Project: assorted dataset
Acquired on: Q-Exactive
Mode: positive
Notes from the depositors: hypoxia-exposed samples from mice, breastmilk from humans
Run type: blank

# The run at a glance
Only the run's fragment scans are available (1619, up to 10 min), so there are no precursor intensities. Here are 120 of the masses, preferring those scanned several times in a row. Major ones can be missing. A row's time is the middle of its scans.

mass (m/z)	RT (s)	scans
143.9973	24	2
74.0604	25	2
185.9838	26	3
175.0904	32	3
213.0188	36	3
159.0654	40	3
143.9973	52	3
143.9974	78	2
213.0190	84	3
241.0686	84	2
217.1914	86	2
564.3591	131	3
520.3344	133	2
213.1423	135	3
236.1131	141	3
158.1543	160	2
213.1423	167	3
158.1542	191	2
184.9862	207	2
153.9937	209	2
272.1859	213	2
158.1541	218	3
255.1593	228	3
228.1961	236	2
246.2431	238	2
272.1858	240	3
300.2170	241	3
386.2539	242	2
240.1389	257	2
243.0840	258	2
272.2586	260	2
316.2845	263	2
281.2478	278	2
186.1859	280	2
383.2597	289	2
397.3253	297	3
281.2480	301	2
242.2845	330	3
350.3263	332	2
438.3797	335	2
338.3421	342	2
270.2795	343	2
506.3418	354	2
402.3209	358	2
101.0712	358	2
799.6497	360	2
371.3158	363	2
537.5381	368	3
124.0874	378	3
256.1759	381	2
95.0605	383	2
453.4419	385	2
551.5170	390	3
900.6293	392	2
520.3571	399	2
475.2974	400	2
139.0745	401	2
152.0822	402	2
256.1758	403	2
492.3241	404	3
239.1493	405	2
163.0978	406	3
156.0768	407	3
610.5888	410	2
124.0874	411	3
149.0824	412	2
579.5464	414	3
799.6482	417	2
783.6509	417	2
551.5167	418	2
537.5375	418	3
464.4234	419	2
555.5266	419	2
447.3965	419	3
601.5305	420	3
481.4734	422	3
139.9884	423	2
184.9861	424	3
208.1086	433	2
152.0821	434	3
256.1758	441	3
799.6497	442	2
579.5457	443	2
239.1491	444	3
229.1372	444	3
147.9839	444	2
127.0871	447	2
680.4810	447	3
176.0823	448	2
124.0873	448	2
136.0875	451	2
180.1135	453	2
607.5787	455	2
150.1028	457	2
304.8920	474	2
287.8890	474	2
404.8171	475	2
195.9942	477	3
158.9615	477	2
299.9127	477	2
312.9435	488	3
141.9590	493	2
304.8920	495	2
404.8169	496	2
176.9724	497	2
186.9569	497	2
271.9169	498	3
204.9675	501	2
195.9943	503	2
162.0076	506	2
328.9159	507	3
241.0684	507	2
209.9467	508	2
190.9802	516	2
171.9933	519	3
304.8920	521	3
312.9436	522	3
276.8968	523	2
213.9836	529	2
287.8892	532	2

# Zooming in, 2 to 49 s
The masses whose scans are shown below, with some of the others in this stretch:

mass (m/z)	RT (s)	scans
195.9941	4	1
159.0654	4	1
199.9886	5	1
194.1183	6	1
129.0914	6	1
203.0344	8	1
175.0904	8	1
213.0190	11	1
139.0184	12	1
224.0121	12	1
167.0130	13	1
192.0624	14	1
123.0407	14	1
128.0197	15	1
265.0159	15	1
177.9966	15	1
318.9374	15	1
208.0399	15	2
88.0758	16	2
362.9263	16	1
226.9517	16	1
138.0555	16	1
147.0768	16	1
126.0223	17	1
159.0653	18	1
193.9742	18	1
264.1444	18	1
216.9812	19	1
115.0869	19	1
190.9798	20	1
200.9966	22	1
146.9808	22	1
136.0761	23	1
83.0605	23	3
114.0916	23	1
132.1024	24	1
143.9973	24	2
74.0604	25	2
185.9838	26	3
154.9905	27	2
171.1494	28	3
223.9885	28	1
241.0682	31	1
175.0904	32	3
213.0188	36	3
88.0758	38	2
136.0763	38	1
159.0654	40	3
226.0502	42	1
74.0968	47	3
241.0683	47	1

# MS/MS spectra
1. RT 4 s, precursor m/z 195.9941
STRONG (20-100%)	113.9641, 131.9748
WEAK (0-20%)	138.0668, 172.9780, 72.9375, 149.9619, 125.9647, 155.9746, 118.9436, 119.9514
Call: Reads as inorganic or metal-containing ion.

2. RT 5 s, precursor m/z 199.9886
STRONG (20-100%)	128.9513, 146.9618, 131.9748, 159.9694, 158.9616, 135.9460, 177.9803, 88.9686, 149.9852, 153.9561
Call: Reads as inorganic or metal-containing ion.

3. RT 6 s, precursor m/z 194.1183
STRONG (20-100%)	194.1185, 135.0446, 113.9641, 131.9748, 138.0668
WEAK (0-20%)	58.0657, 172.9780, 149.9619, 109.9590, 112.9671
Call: C11H16NO2+; most likely C11H15NO2 as [M+H]+. No structure assigned.

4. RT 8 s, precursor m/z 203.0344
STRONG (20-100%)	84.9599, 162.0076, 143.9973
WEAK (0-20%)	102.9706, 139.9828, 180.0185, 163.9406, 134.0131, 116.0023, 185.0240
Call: Reads as calcium adduct ion (CaC5H11N2O4+).

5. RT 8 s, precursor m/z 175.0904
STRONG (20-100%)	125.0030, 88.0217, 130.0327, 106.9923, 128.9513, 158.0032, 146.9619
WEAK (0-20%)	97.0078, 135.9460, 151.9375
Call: Neutral losses: C2H7N to 130.0327.

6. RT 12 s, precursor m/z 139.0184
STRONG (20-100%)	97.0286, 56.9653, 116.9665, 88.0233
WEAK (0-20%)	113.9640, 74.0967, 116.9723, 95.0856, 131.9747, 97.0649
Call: Reads as inorganic or metal-containing ion. This scan alone may not settle the call.

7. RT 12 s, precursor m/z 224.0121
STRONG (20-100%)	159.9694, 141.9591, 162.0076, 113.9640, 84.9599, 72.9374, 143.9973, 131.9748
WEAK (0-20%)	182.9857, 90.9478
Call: Reads as inorganic or metal-containing ion.

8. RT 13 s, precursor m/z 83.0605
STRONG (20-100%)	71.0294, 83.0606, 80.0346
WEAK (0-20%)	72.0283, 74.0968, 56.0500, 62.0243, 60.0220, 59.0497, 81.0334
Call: The ion is C4H7N2+. This scan alone may not settle the call. Some main peaks are unassigned, so the spectrum may be mixed.

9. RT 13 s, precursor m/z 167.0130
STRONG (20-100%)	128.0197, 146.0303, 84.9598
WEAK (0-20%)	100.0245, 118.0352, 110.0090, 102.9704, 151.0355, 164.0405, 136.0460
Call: Reads as calcium adduct ion (CaC5H7N2O2+). This scan alone may not settle the call.

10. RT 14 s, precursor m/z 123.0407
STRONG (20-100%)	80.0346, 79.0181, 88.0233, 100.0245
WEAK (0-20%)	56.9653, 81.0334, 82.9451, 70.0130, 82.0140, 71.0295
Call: Reads as magnesium adduct ion (MgC4H7N2O+). This scan alone may not settle the call.

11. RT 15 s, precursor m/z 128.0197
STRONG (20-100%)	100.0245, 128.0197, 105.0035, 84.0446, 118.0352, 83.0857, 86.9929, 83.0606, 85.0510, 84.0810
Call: Reads as magnesium adduct ion (MgC3H6NO3+).

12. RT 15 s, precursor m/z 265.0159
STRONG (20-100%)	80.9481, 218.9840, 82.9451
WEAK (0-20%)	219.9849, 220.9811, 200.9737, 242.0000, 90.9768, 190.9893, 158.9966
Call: Reads as inorganic or metal-containing ion.

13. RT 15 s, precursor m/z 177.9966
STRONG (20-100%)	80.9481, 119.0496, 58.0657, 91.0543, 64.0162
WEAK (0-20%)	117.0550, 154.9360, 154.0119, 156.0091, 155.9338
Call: No confident match or formula.

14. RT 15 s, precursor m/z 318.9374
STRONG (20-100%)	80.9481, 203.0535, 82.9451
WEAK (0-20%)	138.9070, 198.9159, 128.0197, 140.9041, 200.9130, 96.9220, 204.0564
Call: Reads as inorganic or metal-containing ion.

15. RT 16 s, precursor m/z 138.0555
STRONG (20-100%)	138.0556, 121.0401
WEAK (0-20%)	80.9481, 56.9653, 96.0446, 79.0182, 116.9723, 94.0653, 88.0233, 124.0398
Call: The ion is C7H8NO2+. This scan alone may not settle the call.

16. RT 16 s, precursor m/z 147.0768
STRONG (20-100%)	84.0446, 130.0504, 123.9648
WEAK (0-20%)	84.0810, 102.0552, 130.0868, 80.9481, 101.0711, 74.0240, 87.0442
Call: C5H10N2O3, seen as [M+H]+; assigned to Glutamine, NC(=O)CCC(N)C(=O)O. Likely class: Carboxylic acids and derivatives.
Peak formulas, by exact mass: m/z 130.0504 C5H8NO3+; m/z 102.0552 C4H8NO2+; m/z 101.0711 C4H9N2O+; m/z 87.0442 C4H7O2+; m/z 84.0446 C4H6NO+; m/z 74.0240 C2H4NO2+
Chance of each structure for C5H10N2O3 [M+H]+: Glutamine, NC(=O)CCC(N)C(=O)O 92%; other 8%

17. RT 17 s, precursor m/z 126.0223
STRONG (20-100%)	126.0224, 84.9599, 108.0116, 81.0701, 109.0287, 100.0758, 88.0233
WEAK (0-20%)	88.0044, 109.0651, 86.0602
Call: Tentative composition C2H8NO3S+. Some main peaks are unassigned, so the spectrum may be mixed.

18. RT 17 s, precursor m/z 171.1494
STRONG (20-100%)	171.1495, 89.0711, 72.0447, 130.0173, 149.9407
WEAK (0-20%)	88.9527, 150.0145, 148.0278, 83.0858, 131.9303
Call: C9H19N2O+; most likely C9H18N2O as [M+H]+. No structure assigned.
Peak formulas, by exact mass: m/z 171.1495 C9H19N2O+ (precursor); m/z 89.0711 C3H9N2O+; m/z 83.0858 C6H11+; m/z 72.0447 C3H6NO+

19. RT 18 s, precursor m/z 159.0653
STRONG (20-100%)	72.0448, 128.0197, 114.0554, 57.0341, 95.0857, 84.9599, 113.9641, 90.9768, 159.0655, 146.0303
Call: Tentative composition C7H11O4+. Some main peaks are unassigned, so the spectrum may be mixed.

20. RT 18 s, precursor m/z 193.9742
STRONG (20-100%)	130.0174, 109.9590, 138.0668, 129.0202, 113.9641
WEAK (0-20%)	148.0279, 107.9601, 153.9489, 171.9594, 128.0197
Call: Reads as inorganic or metal-containing ion. This scan alone may not settle the call.

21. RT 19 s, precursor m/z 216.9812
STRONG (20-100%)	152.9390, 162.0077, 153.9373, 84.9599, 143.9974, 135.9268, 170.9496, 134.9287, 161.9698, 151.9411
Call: Reads as inorganic or metal-containing ion.

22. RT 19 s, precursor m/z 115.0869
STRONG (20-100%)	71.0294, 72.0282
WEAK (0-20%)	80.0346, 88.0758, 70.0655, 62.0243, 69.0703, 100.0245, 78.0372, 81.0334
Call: C5H11N2O+; most likely C5H10N2O as [M+H]+. No structure assigned. Some main peaks are unassigned, so the spectrum may be mixed.

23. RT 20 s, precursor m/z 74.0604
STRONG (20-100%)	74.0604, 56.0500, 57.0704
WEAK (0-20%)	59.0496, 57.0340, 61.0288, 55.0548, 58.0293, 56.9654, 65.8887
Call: Tentative composition C3H8NO+.
Peak formulas, by exact mass: m/z 74.0604 C3H8NO+ (precursor); m/z 57.0340 C3H5O+; m/z 56.0500 C3H6N+
Chance of each structure for C3H7NO [M+H]+: N-Methylacetamide, CNC(C)=O 13%; Propanamide, CCC(N)=O 11%; 3-methylaziridin-2-ol, CC1NC1O 9%; Acetone oxime, CC(C)=NO 6%; 3-aminoprop-2-en-1-ol, NC=CCO 5%; other 56%

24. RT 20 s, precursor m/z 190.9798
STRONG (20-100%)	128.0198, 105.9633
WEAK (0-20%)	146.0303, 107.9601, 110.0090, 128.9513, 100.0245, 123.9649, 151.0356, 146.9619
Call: Reads as inorganic or metal-containing ion. This scan alone may not settle the call.

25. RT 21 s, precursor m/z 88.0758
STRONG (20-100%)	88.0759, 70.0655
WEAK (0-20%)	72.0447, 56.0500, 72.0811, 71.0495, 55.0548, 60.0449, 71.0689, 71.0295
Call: The ion is C4H10NO+.
Peak formulas, by exact mass: m/z 88.0759 C4H10NO+ (precursor); m/z 72.0447 C3H6NO+; m/z 71.0495 C4H7O+; m/z 70.0655 C4H8N+; m/z 60.0449 C2H6NO+; m/z 56.0500 C3H6N+

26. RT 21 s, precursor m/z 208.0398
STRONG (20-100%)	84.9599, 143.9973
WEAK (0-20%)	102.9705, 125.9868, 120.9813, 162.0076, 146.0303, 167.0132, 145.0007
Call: Reads as calcium adduct ion (CaC7H10N3O2+).

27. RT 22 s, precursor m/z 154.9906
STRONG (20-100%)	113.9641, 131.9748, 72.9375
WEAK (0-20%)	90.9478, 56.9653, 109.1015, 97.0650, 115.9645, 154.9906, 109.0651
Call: Reads as iron adduct ion (FeC4H7N2O+). This scan alone may not settle the call.

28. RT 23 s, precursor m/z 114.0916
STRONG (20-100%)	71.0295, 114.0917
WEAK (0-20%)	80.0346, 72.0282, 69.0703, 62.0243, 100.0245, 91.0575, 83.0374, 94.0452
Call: Tentative composition C6H12NO+. Some main peaks are unassigned, so the spectrum may be mixed.

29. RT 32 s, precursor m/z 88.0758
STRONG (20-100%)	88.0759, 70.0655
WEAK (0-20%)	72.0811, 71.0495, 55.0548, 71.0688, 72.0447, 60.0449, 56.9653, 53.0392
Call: The ion is C4H10NO+.
Peak formulas, by exact mass: m/z 88.0759 C4H10NO+ (precursor); m/z 72.0447 C3H6NO+; m/z 71.0495 C4H7O+; m/z 70.0655 C4H8N+; m/z 60.0449 C2H6NO+

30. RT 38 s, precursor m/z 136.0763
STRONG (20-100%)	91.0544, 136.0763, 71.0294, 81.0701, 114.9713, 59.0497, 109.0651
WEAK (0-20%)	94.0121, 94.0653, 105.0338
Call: The ion is C8H10NO+.
Peak formulas, by exact mass: m/z 136.0763 C8H10NO+ (precursor); m/z 109.0651 C7H9O+; m/z 105.0338 C7H5O+; m/z 94.0653 C6H8N+; m/z 91.0544 C7H7+; m/z 81.0701 C6H9+; m/z 59.0497 C3H7O+

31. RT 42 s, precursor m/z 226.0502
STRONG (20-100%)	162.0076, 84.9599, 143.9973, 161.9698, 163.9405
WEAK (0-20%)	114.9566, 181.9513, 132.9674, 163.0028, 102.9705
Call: Reads as calcium adduct ion (CaC7H12N3O3+).

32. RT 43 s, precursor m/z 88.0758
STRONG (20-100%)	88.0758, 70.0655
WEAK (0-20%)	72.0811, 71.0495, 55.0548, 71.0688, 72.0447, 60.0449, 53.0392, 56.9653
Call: C4H10NO+; most likely C4H9NO as [M+H]+. No structure assigned.
Peak formulas, by exact mass: m/z 88.0758 C4H10NO+ (precursor); m/z 72.0447 C3H6NO+; m/z 71.0495 C4H7O+; m/z 70.0655 C4H8N+; m/z 60.0449 C2H6NO+
Chance of each structure for C4H9NO [M+H]+: 2-(1-Aziridinyl)ethanol, OCCN1CC1 23%; butanal oxime, CCCC=NO 5%; other 72%

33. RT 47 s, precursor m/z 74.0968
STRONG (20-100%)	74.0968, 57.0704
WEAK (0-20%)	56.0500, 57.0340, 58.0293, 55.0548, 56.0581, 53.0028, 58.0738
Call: The ion is C4H12N+. Likely class: Organonitrogen compounds.
Peak formulas, by exact mass: m/z 74.0968 C4H12N+ (precursor); m/z 57.0704 C4H9+

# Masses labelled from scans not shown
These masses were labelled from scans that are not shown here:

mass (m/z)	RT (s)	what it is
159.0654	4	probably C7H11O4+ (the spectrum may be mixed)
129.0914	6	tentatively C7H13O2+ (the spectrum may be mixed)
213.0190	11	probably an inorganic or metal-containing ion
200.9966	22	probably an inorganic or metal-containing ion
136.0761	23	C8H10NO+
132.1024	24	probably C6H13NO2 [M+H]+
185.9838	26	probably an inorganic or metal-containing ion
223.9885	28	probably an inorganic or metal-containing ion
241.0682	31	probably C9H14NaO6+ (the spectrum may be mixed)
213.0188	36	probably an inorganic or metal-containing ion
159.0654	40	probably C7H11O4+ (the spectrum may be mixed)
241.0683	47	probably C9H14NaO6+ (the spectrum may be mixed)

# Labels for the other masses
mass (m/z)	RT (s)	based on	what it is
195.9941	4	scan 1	probably an inorganic or metal-containing ion
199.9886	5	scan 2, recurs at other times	probably an inorganic or metal-containing ion (perhaps background, or a peak's tail)
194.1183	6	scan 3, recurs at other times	probably C11H15NO2 [M+H]+ (perhaps background, or a peak's tail)
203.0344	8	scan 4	probably a calcium adduct ion
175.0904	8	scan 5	not assigned
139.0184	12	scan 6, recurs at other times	probably an inorganic or metal-containing ion (perhaps background, or a peak's tail)
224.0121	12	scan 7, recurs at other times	probably an inorganic or metal-containing ion (perhaps background, or a peak's tail)
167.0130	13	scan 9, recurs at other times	probably a calcium adduct ion (perhaps background, or a peak's tail)
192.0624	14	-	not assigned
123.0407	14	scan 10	probably a magnesium adduct ion
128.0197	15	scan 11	probably a magnesium adduct ion
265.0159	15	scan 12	probably an inorganic or metal-containing ion
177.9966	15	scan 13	not assigned
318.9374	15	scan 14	probably an inorganic or metal-containing ion
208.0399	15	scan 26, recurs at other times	probably a calcium adduct ion (perhaps background, or a peak's tail)
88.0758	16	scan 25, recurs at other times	C4H10NO+ (perhaps background, or a peak's tail)
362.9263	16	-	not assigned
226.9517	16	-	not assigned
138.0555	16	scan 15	probably C7H8NO2+
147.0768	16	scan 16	Glutamine, C5H10N2O3 [M+H]+
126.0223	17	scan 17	tentatively C2H8NO3S+ (the spectrum may be mixed)
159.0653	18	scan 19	tentatively C7H11O4+ (the spectrum may be mixed)
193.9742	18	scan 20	probably an inorganic or metal-containing ion
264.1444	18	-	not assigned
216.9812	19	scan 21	probably an inorganic or metal-containing ion
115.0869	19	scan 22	probably C5H10N2O [M+H]+ (the spectrum may be mixed)
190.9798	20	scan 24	probably an inorganic or metal-containing ion
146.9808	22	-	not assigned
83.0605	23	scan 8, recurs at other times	probably C4H7N2+ (the spectrum may be mixed) (perhaps background, or a peak's tail)
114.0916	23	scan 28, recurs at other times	tentatively C6H12NO+ (the spectrum may be mixed) (perhaps background, or a peak's tail)
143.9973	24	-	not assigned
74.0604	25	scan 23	tentatively C3H8NO+
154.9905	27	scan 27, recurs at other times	probably an iron adduct ion (perhaps background, or a peak's tail)
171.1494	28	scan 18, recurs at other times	probably C9H18N2O [M+H]+ (perhaps background, or a peak's tail)
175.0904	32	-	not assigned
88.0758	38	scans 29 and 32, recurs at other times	probably C4H9NO [M+H]+ (perhaps background, or a peak's tail)
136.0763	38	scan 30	C8H10NO+
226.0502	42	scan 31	probably a calcium adduct ion
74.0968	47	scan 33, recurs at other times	C4H12N+ (perhaps background, or a peak's tail)